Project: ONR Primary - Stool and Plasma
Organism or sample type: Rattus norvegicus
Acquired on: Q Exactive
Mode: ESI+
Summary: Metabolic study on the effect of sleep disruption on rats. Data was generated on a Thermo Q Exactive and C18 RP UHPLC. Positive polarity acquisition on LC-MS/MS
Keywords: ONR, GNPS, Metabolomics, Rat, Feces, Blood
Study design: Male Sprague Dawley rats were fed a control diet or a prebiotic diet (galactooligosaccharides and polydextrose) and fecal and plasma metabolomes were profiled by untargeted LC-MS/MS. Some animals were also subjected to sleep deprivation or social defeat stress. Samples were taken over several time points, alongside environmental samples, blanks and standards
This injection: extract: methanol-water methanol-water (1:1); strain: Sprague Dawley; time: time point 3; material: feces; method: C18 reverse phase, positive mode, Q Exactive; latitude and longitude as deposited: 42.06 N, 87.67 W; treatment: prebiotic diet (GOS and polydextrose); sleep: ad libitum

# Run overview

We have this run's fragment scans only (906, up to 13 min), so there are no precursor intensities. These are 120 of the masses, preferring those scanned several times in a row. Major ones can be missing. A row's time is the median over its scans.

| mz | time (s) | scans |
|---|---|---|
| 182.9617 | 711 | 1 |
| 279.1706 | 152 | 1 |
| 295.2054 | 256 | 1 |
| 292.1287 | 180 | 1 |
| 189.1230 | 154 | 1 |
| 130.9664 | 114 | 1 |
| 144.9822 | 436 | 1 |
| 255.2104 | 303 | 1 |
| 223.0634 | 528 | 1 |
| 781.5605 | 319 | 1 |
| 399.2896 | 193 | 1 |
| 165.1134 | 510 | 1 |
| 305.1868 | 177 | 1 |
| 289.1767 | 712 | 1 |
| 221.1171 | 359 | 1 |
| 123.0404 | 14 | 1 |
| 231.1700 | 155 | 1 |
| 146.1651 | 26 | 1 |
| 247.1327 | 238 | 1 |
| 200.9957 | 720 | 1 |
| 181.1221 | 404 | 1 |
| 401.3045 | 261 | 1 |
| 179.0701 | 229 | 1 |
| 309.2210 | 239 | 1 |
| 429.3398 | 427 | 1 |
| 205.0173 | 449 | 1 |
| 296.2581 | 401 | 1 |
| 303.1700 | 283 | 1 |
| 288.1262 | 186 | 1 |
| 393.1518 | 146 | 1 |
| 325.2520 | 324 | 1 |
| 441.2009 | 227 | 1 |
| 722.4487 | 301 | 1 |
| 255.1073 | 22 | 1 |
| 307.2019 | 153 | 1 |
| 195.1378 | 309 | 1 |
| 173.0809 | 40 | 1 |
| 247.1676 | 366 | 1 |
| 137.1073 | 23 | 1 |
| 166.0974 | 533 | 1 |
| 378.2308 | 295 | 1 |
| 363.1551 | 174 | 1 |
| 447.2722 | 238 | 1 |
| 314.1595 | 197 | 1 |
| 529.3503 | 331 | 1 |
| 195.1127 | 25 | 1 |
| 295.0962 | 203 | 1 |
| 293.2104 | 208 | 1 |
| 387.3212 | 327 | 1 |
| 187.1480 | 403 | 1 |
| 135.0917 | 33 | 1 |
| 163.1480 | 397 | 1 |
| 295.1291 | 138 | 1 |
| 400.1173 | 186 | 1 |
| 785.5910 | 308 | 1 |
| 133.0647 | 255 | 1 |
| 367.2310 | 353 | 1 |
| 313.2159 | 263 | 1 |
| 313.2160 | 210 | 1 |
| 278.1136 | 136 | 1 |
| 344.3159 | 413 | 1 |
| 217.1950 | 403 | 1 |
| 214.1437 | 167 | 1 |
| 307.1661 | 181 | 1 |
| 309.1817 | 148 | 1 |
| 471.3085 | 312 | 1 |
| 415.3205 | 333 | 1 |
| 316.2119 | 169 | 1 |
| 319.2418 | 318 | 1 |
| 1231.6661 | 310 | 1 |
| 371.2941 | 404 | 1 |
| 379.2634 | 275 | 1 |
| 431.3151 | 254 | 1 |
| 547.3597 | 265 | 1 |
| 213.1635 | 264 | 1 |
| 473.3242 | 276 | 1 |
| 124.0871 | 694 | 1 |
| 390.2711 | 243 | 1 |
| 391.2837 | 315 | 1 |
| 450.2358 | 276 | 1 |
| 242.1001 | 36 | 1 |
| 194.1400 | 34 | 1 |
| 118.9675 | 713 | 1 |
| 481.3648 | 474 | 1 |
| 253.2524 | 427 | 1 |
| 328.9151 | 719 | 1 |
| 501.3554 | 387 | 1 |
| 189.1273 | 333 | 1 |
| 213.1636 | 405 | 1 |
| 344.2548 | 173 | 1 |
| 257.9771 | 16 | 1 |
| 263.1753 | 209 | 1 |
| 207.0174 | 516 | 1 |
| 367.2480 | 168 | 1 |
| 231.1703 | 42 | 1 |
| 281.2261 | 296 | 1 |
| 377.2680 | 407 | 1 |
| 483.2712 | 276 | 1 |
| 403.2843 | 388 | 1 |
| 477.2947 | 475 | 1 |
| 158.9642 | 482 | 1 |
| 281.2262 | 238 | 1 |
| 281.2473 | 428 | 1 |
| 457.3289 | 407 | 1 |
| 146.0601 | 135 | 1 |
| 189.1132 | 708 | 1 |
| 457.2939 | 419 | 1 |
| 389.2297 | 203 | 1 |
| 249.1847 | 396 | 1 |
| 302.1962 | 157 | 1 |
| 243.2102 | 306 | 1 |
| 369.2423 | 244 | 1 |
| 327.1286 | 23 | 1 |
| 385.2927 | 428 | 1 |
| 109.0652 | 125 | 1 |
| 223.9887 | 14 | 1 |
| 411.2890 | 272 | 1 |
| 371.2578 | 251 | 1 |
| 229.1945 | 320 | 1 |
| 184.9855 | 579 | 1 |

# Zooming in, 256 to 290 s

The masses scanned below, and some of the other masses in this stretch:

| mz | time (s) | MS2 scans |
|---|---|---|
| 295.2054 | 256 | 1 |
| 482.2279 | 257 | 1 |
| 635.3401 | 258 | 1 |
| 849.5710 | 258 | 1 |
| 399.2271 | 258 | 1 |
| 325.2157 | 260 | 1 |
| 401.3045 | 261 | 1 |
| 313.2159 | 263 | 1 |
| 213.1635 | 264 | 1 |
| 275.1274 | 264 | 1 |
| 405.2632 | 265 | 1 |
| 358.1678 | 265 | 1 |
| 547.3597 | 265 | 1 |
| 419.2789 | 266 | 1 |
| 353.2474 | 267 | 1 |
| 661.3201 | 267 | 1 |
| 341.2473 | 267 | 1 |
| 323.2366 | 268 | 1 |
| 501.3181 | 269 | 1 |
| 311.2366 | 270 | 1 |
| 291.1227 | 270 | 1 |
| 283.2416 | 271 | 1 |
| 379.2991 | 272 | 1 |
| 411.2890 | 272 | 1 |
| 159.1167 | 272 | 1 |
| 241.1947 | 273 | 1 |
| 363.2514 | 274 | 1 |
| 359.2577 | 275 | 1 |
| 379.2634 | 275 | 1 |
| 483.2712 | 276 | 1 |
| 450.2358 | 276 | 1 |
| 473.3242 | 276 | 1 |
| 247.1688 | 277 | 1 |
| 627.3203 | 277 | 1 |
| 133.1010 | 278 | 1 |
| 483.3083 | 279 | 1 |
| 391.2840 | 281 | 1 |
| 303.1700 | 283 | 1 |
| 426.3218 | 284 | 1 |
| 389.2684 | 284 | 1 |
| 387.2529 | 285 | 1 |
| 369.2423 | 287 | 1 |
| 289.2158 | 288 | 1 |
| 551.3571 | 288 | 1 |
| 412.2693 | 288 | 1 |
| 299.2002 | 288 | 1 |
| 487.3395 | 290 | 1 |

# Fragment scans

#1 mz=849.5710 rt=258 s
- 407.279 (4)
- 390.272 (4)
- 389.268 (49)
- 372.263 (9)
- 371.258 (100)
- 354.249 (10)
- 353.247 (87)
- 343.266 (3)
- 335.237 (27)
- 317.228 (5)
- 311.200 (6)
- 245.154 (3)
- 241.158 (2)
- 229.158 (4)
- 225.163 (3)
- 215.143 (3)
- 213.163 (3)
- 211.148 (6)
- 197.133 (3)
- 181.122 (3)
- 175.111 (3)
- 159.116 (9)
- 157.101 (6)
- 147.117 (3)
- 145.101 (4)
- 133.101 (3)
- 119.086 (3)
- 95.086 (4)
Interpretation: The ion is C48H81O12+. Class: Steroids and steroid derivatives.
Peaks: 95.086 C7H11+; 157.101 C12H13+; 159.116 C12H15+; 211.148 C16H19+; 317.228 C24H29+; 335.237 C24H31O+; 353.247 C24H33O2+; 371.258 C24H35O3+; 389.268 C24H37O4+; 407.279 C24H39O5+

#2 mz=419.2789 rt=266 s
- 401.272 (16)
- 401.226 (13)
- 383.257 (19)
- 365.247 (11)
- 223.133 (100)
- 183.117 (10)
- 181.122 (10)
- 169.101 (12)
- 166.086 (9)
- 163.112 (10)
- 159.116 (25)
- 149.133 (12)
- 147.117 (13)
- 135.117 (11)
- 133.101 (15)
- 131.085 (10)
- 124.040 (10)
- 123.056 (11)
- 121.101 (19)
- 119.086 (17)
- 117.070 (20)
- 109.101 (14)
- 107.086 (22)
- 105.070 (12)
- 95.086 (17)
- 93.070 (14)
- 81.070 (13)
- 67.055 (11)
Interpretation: The ion is C25H39O5+.
Peaks: 67.055 C5H7+; 81.070 C6H9+; 93.070 C7H9+; 95.086 C7H11+; 105.070 C8H9+; 107.086 C8H11+; 109.101 C8H13+; 117.070 C9H9+; 119.086 C9H11+; 121.101 C9H13+; 131.085 C10H11+; 133.101 C10H13+; 135.117 C10H15+; 147.117 C11H15+; 149.133 C11H17+; 159.116 C12H15+; 163.112 C11H15O+; 169.101 C13H13+; 181.122 C11H17O2+; 183.117 C14H15+; 223.133 C13H19O3+; 365.247 C25H33O2+

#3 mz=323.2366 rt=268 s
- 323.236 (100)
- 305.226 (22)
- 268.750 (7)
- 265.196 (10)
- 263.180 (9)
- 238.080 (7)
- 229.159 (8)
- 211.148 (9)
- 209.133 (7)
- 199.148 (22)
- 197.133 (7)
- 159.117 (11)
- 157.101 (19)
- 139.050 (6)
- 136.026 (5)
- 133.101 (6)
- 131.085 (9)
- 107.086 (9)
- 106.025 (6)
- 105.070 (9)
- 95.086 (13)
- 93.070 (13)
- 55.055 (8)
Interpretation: The ion is C23H31O+. Class: Steroids and steroid derivatives.
Peaks: 55.055 C4H7+; 93.070 C7H9+; 95.086 C7H11+; 105.070 C8H9+; 107.086 C8H11+; 131.085 C10H11+; 133.101 C10H13+; 157.101 C12H13+; 159.117 C12H15+; 197.133 C15H17+; 199.148 C15H19+; 209.133 C16H17+; 211.148 C16H19+; 229.159 C16H21O+; 263.180 C20H23+; 265.196 C20H25+; 305.226 C23H29+; 323.236 C23H31O+ precursor

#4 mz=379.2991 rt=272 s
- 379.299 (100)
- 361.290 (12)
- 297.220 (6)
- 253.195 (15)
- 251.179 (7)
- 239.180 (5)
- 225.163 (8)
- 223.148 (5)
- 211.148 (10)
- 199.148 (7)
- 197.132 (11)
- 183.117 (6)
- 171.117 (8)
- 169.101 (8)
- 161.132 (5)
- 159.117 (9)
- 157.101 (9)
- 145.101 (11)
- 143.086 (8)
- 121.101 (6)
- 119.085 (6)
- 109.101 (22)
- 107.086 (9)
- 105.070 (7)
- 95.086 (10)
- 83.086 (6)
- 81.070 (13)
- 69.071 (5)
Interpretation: The ion is C27H39O+. Class: Steroids and steroid derivatives.
Peaks: 69.071 C5H9+; 81.070 C6H9+; 83.086 C6H11+; 95.086 C7H11+; 105.070 C8H9+; 107.086 C8H11+; 109.101 C8H13+; 119.085 C9H11+; 121.101 C9H13+; 143.086 C11H11+; 145.101 C11H13+; 157.101 C12H13+; 159.117 C12H15+; 161.132 C12H17+; 169.101 C13H13+; 171.117 C13H15+; 183.117 C14H15+; 197.132 C15H17+; 199.148 C15H19+; 211.148 C16H19+; 223.148 C17H19+; 225.163 C17H21+; 239.180 C18H23+; 251.179 C19H23+; 253.195 C19H25+; 361.290 C27H37+; 379.299 C27H39O+ precursor

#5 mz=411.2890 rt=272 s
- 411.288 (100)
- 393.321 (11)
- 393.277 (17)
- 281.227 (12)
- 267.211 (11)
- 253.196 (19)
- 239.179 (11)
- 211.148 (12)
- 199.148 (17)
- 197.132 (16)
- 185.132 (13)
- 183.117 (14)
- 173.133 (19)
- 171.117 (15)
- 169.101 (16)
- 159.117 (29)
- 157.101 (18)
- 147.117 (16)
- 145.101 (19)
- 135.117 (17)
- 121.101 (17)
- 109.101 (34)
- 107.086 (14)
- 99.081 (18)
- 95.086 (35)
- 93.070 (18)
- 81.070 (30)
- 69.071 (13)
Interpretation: Ion C27H39O3+, likely [M+H-2H2O]+ of C27H42O5; structure open. Class: Steroids and steroid derivatives.
Peaks: 69.071 C5H9+; 81.070 C6H9+; 93.070 C7H9+; 95.086 C7H11+; 99.081 C6H11O+; 107.086 C8H11+; 109.101 C8H13+; 121.101 C9H13+; 135.117 C10H15+; 145.101 C11H13+; 147.117 C11H15+; 157.101 C12H13+; 159.117 C12H15+; 169.101 C13H13+; 171.117 C13H15+; 173.133 C13H17+; 183.117 C14H15+; 185.132 C14H17+; 197.132 C15H17+; 199.148 C15H19+; 211.148 C16H19+; 253.196 C19H25+; 267.211 C20H27+; 281.227 C21H29+; 411.288 C27H39O3+ precursor

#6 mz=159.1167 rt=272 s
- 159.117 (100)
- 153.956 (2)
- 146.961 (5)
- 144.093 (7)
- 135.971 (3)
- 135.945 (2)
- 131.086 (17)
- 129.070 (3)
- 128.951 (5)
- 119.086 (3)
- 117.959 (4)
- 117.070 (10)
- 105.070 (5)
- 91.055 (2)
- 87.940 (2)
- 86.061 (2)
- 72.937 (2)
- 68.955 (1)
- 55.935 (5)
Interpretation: The ion is C12H15+.
Ranked candidates for C12H16O [M+H-H2O]+: 4,6-dimethyl-1,2,3,4-tetrahydronaphthalen-1-ol, Cc1ccc2c(c1)C(C)CCC2O, p=9%; 1,6-dimethyl-3,4-dihydro-2H-naphthalen-1-ol, Cc1ccc2c(c1)CCCC2(C)O, p=9%; 4,5-dimethyl-1,2,3,4-tetrahydronaphthalen-1-ol, Cc1cccc2c1C(C)CCC2O, p=5%; 2,2,5-trimethyl-1,3-dihydroinden-1-ol, Cc1ccc2c(c1)CC(C)(C)C2O, p=3%; other, p=74%
Peaks: 91.055 C7H7+; 105.070 C8H9+; 117.070 C9H9+; 119.086 C9H11+; 129.070 C10H9+; 131.086 C10H11+; 144.093 C11H12+•; 159.117 C12H15+ precursor

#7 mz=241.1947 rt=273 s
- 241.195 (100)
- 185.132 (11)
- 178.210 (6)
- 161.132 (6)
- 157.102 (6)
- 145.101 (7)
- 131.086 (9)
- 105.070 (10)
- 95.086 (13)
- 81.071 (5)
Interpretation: The ion is C18H25+.
Ranked candidates for C18H24 [M+H]+: C=CCCCCCC=CC=CC#CC=CC=CC (in silico), p=15%; other, p=85%
Peaks: 81.071 C6H9+; 95.086 C7H11+; 105.070 C8H9+; 131.086 C10H11+; 145.101 C11H13+; 157.102 C12H13+; 161.132 C12H17+; 185.132 C14H17+; 241.195 C18H25+ precursor

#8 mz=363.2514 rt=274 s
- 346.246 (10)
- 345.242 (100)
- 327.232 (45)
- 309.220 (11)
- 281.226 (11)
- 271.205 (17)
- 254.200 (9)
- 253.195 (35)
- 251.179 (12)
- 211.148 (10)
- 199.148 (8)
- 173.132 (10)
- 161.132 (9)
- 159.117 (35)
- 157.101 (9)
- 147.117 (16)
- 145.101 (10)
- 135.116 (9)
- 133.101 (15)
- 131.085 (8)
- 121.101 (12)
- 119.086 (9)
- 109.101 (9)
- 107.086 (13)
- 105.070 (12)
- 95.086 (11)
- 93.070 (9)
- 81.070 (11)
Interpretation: Ion C22H35O4+, likely [M+H]+ of C22H34O4; structure open. Class: Steroids and steroid derivatives.
Ranked candidates: Dinorhyocholic acid, CC(C(=O)O)C1CCC2C3C(O)C(O)C4CC(O)CCC4(C)C3CCC12C as [M+H-H2O]+, p=12%; CC1C(=O)OC2CC3C4CCC5CC(O)C(O)CC5(C)C4CCC3(C)C21 as [M+H]+, p=9%; CC(C(=O)O)C1CCC2C3CCC4CC(O)CCC4(C)C3C(=O)CC12C as [M+H]+, p=8%; Dinoravicholic acid, CC(C(=O)O)C1C(O)CC2C3C(O)CC4CC(O)CCC4(C)C3CCC21C as [M+H-H2O]+, p=7%; other, p=64%
Peaks: 81.070 C6H9+; 93.070 C7H9+; 95.086 C7H11+; 105.070 C8H9+; 107.086 C8H11+; 109.101 C8H13+; 119.086 C9H11+; 121.101 C9H13+; 131.085 C10H11+; 133.101 C10H13+; 135.116 C10H15+; 145.101 C11H13+; 147.117 C11H15+; 157.101 C12H13+; 159.117 C12H15+; 161.132 C12H17+; 173.132 C13H17+; 199.148 C15H19+; 251.179 C19H23+; 253.195 C19H25+; 271.205 C19H27O+; 281.226 C21H29+; 327.232 C22H31O2+; 345.242 C22H33O3+

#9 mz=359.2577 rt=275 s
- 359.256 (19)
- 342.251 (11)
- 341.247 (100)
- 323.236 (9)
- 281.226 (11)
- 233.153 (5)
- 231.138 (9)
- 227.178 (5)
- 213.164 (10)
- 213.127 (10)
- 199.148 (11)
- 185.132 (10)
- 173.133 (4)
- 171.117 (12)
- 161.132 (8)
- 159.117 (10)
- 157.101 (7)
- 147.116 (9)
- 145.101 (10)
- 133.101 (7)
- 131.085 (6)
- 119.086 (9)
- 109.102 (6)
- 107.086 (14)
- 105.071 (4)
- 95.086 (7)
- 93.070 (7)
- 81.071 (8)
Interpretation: The ion is C23H35O3+. Class: Steroids and steroid derivatives.
Peaks: 81.071 C6H9+; 93.070 C7H9+; 95.086 C7H11+; 105.071 C8H9+; 107.086 C8H11+; 109.102 C8H13+; 119.086 C9H11+; 131.085 C10H11+; 133.101 C10H13+; 145.101 C11H13+; 147.116 C11H15+; 157.101 C12H13+; 159.117 C12H15+; 161.132 C12H17+; 171.117 C13H15+; 173.133 C13H17+; 185.132 C14H17+; 199.148 C15H19+; 213.127 C15H17O+; 213.164 C16H21+; 231.138 C15H19O2+; 323.236 C23H31O+; 341.247 C23H33O2+; 359.256 C23H35O3+ precursor

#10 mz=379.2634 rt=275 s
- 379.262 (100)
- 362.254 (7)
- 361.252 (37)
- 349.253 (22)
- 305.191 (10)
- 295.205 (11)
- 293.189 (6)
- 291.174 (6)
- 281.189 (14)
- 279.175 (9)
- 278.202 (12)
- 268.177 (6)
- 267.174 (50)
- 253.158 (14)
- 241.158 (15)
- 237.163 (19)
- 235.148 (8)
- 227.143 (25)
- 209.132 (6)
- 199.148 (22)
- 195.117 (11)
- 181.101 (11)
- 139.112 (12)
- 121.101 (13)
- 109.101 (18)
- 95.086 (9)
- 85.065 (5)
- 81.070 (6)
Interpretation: The ion is best explained as C26H35O2+.
Peaks: 81.070 C6H9+; 85.065 C5H9O+; 95.086 C7H11+; 109.101 C8H13+; 121.101 C9H13+; 139.112 C9H15O+; 181.101 C14H13+; 195.117 C15H15+; 199.148 C15H19+; 209.132 C16H17+; 227.143 C16H19O+; 235.148 C18H19+; 237.163 C18H21+; 241.158 C17H21O+; 253.158 C18H21O+; 267.174 C19H23O+; 278.202 C21H26+•; 279.175 C20H23O+; 291.174 C21H23O+; 305.191 C22H25O+; 349.253 C25H33O+; 361.252 C26H33O+; 379.262 C26H35O2+ precursor

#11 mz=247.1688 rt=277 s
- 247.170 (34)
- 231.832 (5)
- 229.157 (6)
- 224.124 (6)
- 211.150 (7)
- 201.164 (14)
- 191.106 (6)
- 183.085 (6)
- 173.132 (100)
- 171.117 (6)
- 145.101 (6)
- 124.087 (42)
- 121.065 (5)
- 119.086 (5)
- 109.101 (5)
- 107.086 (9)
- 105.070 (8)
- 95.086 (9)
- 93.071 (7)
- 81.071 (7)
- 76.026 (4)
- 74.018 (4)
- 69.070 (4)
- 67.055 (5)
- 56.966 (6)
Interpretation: The ion is C16H23O2+.
Peaks: 67.055 C5H7+; 69.070 C5H9+; 81.071 C6H9+; 93.071 C7H9+; 95.086 C7H11+; 105.070 C8H9+; 107.086 C8H11+; 109.101 C8H13+; 119.086 C9H11+; 121.065 C8H9O+; 145.101 C11H13+; 171.117 C13H15+; 173.132 C13H17+; 201.164 C15H21+; 247.170 C16H23O2+ precursor

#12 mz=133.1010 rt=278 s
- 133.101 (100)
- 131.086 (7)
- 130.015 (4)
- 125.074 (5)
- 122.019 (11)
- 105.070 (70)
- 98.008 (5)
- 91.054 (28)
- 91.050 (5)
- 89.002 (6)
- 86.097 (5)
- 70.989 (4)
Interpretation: The ion is C10H13+. Possibly formed in the source.
Peaks: 91.054 C7H7+; 105.070 C8H9+; 133.101 C10H13+ precursor

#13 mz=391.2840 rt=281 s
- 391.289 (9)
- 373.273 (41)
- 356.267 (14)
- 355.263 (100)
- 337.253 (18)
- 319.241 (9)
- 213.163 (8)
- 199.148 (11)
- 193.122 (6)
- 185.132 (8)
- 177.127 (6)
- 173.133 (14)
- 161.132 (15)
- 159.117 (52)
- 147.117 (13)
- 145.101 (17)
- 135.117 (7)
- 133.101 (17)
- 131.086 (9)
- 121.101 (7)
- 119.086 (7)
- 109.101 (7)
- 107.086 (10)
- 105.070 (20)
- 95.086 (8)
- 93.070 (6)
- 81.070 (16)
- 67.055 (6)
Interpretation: Ion C24H39O4+, likely [M+H]+ of C24H38O4; structure open. Class: Steroids and steroid derivatives.
Ranked candidates for C24H38O4 [M+H]+: CC(CCC(=O)O)C1CCC2C3CC(=O)C4CC(O)CCC4(C)C3CCC12C, p=9%; 3beta,7beta-Dihydroxychol-5-en-24-oic Acid, CC(CCC(=O)O)C1CCC2C3C(O)C=C4CC(O)CCC4(C)C3CCC12C, p=5%; other, p=86%
Peaks: 67.055 C5H7+; 81.070 C6H9+; 93.070 C7H9+; 95.086 C7H11+; 105.070 C8H9+; 107.086 C8H11+; 109.101 C8H13+; 119.086 C9H11+; 121.101 C9H13+; 131.086 C10H11+; 133.101 C10H13+; 135.117 C10H15+; 145.101 C11H13+; 147.117 C11H15+; 159.117 C12H15+; 161.132 C12H17+; 173.133 C13H17+; 177.127 C12H17O+; 185.132 C14H17+; 193.122 C12H17O2+; 199.148 C15H19+; 213.163 C16H21+; 319.241 C24H31+; 337.253 C24H33O+; 355.263 C24H35O2+; 373.273 C24H37O3+; 391.289 C24H39O4+ precursor

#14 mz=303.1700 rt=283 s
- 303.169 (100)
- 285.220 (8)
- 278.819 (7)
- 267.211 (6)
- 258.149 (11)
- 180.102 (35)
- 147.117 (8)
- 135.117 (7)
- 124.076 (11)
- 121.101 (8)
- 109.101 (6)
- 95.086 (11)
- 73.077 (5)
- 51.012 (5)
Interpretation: Ion C17H23N2O3+, likely [M+H]+ of C17H22N2O3; structure open.
Peaks: 73.077 C3H9N2+; 95.086 C7H11+; 109.101 C8H13+; 121.101 C9H13+; 124.076 C7H10NO+; 135.117 C10H15+; 147.117 C11H15+; 180.102 C10H14NO2+; 258.149 C16H20NO2+; 303.169 C17H23N2O3+ precursor

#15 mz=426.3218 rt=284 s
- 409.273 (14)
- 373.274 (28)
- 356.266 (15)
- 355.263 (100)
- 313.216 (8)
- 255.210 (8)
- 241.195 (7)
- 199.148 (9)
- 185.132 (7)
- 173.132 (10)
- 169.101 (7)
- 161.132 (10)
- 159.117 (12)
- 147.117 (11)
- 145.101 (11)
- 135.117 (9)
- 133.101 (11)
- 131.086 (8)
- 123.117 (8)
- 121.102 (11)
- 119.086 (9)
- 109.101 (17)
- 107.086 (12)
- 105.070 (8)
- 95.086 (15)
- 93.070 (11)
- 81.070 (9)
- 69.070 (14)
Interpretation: C24H40O5, [M+NH4]+: cholic acid or an isomer (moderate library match). CC(CCC(=O)O)C1CCC2C3C(O)CC4CC(O)CCC4(C)C3CC(O)C12C. Compound class: Lipids and lipid-like molecules / Steroids and steroid derivatives.
Peaks: 81.070 C6H9+; 93.070 C7H9+; 95.086 C7H11+; 105.070 C8H9+; 107.086 C8H11+; 109.101 C8H13+; 119.086 C9H11+; 121.102 C9H13+; 131.086 C10H11+; 133.101 C10H13+; 135.117 C10H15+; 145.101 C11H13+; 147.117 C11H15+; 159.117 C12H15+; 161.132 C12H17+; 169.101 C13H13+; 173.132 C13H17+; 185.132 C14H17+; 199.148 C15H19+; 355.263 C24H35O2+; 373.274 C24H37O3+

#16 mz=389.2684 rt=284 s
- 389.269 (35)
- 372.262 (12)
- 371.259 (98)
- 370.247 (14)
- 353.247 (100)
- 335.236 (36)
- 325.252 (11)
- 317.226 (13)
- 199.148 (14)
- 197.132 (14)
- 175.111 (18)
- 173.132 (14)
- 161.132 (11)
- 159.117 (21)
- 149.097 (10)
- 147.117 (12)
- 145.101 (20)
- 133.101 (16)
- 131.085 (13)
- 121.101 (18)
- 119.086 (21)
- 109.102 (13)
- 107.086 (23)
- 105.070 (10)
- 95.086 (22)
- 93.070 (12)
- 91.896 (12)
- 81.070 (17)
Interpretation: The ion is C24H37O4+. Class: Steroids and steroid derivatives.
Ranked candidates: 9(11),(5beta)-Cholenic acid-3alpha-ol-12-one, CC(CCC(=O)O)C1CCC2C3CCC4CC(O)CCC4(C)C3=CC(=O)C12C as [M+H]+, p=6%; 3beta,7alpha,12alpha-Trihydroxychol-5-en-24-oic Acid, CC(CCC(=O)O)C1CCC2C3C(O)C=C4CC(O)CCC4(C)C3CC(O)C12C as [M+H-H2O]+, p=5%; other, p=89%
Peaks: 81.070 C6H9+; 93.070 C7H9+; 95.086 C7H11+; 105.070 C8H9+; 107.086 C8H11+; 109.102 C8H13+; 119.086 C9H11+; 121.101 C9H13+; 131.085 C10H11+; 133.101 C10H13+; 145.101 C11H13+; 147.117 C11H15+; 149.097 C10H13O+; 159.117 C12H15+; 161.132 C12H17+; 173.132 C13H17+; 175.111 C12H15O+; 199.148 C15H19+; 317.226 C24H29+; 325.252 C23H33O+; 335.236 C24H31O+; 353.247 C24H33O2+; 371.259 C24H35O3+; 389.269 C24H37O4+ precursor

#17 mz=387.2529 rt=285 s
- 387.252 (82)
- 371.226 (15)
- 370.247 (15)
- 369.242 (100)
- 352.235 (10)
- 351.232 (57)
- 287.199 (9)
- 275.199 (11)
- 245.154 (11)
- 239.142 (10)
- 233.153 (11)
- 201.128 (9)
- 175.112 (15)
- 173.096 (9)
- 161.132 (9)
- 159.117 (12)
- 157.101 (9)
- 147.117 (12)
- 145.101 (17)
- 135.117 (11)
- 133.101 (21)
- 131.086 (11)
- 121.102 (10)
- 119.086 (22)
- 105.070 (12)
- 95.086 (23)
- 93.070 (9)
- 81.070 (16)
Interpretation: The ion is C24H35O4+. Class: Steroids and steroid derivatives.
Ranked candidates for C24H34O4 [M+H]+: CC(CCC(=O)O)C1CCC2C3C(=O)C=C4C=C(O)CCC4(C)C3CCC12C, p=7%; 3,12-Dioxo-5beta-chol-14-en-24-oic Acid, CC(CCC(=O)O)C1CC=C2C3CCC4CC(=O)CCC4(C)C3CC(=O)C21C, p=7%; 7,12-Dioxochol-5-en-24-oic Acid, CC(CCC(=O)O)C1CCC2C3C(=O)C=C4CCCCC4(C)C3CC(=O)C12C, p=5%; other, p=81%
Peaks: 81.070 C6H9+; 93.070 C7H9+; 95.086 C7H11+; 105.070 C8H9+; 119.086 C9H11+; 121.102 C9H13+; 131.086 C10H11+; 133.101 C10H13+; 135.117 C10H15+; 145.101 C11H13+; 147.117 C11H15+; 157.101 C12H13+; 159.117 C12H15+; 161.132 C12H17+; 173.096 C12H13O+; 175.112 C12H15O+; 201.128 C14H17O+; 245.154 C16H21O2+; 351.232 C24H31O2+; 369.242 C24H33O3+; 387.252 C24H35O4+ precursor

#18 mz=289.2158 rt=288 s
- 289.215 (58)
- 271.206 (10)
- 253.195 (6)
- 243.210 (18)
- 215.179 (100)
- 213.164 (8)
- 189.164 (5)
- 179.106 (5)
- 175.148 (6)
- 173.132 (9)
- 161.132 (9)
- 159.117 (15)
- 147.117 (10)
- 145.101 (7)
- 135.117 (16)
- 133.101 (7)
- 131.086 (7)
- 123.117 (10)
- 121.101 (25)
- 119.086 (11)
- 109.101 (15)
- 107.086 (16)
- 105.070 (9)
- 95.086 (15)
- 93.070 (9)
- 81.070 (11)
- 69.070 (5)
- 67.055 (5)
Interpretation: The ion is C19H29O2+.
Peaks: 67.055 C5H7+; 69.070 C5H9+; 81.070 C6H9+; 93.070 C7H9+; 95.086 C7H11+; 105.070 C8H9+; 107.086 C8H11+; 109.101 C8H13+; 119.086 C9H11+; 121.101 C9H13+; 123.117 C9H15+; 131.086 C10H11+; 133.101 C10H13+; 135.117 C10H15+; 145.101 C11H13+; 147.117 C11H15+; 159.117 C12H15+; 161.132 C12H17+; 173.132 C13H17+; 175.148 C13H19+; 189.164 C14H21+; 213.164 C16H21+; 215.179 C16H23+; 243.210 C18H27+; 253.195 C19H25+; 271.206 C19H27O+; 289.215 C19H29O2+ precursor

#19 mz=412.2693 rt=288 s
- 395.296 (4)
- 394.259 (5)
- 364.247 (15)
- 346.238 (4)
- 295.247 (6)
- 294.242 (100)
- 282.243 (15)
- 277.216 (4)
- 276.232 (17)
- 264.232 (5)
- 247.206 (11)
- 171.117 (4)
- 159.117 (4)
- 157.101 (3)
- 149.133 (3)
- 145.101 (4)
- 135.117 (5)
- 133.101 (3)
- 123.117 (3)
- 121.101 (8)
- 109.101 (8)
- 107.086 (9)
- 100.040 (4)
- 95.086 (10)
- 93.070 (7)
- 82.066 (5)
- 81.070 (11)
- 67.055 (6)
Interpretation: The ion is C22H38NO6+.
Peaks: 67.055 C5H7+; 81.070 C6H9+; 82.066 C5H8N+; 93.070 C7H9+; 95.086 C7H11+; 100.040 C4H6NO2+; 107.086 C8H11+; 109.101 C8H13+; 121.101 C9H13+; 135.117 C10H15+; 145.101 C11H13+; 171.117 C13H15+; 247.206 C17H27O+; 264.232 C17H30NO+; 276.232 C18H30NO+; 277.216 C18H29O2+; 282.243 C17H32NO2+; 294.242 C18H32NO2+; 394.259 C22H36NO5+

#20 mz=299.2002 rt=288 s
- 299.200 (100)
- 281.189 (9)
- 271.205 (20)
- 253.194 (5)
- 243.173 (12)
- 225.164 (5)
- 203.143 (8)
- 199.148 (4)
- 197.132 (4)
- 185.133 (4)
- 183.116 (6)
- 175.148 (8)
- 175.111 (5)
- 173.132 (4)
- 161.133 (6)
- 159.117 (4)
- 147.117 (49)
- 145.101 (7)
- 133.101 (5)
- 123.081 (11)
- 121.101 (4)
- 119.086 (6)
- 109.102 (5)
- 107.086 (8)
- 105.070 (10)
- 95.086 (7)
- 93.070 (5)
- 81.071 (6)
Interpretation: The ion is C20H27O2+.
Peaks: 81.071 C6H9+; 93.070 C7H9+; 95.086 C7H11+; 105.070 C8H9+; 107.086 C8H11+; 109.102 C8H13+; 119.086 C9H11+; 121.101 C9H13+; 123.081 C8H11O+; 133.101 C10H13+; 145.101 C11H13+; 147.117 C11H15+; 159.117 C12H15+; 161.133 C12H17+; 173.132 C13H17+; 175.111 C12H15O+; 175.148 C13H19+; 185.133 C14H17+; 197.132 C15H17+; 199.148 C15H19+; 203.143 C14H19O+; 225.164 C17H21+; 253.194 C19H25+; 271.205 C19H27O+; 281.189 C20H25O+; 299.200 C20H27O2+ precursor

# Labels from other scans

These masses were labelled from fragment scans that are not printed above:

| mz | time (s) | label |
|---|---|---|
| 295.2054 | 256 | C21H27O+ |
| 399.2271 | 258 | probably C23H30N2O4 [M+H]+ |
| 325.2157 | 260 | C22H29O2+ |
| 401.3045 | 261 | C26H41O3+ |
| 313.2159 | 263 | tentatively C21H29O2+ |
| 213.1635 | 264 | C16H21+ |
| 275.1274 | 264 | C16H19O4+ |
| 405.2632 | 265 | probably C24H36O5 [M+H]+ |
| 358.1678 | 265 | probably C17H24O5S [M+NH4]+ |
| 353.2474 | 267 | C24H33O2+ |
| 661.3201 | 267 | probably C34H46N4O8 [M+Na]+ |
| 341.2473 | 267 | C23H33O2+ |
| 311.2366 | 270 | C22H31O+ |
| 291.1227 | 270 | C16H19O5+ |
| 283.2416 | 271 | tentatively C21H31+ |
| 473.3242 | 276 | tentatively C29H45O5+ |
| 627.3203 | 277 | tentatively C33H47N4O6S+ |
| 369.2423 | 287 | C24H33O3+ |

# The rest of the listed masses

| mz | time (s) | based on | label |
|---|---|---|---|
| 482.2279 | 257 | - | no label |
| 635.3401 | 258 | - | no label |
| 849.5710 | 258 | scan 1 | C48H81O12+ |
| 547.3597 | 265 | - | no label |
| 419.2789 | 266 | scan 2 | C25H39O5+ |
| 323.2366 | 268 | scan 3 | C23H31O+ |
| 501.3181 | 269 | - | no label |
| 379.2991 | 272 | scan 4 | C27H39O+ |
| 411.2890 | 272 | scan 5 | probably C27H42O5 [M+H-2H2O]+ |
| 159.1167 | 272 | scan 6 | C12H15+ |
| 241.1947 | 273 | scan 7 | C18H25+ |
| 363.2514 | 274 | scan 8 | probably C22H34O4 [M+H]+ |
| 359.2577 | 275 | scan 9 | C23H35O3+ |
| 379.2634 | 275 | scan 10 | C26H35O2+ |
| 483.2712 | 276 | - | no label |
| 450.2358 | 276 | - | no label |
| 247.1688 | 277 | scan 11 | C16H23O2+ |
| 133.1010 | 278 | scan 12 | C10H13+ |
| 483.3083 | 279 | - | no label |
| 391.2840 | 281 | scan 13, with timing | probably [M+H-H2O]+ of the molecule that gives 426.3218 (tentatively cholic acid or an isomer) |
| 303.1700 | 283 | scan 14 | probably C17H22N2O3 [M+H]+ |
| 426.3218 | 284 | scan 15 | tentatively cholic acid or an isomer, C24H40O5 [M+NH4]+ |
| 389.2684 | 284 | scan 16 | C24H37O4+ |
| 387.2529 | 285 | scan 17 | C24H35O4+ |
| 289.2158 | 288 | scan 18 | C19H29O2+ |
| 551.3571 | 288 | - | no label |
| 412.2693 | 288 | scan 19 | C22H38NO6+ |
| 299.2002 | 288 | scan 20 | C20H27O2+ |
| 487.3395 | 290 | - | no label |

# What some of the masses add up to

- At 284 s, 2 masses probably come from one molecule, tentatively cholic acid or an isomer (C24H40O5): 426.3218 [M+NH4]+ and 391.2840 [M+H-H2O]+.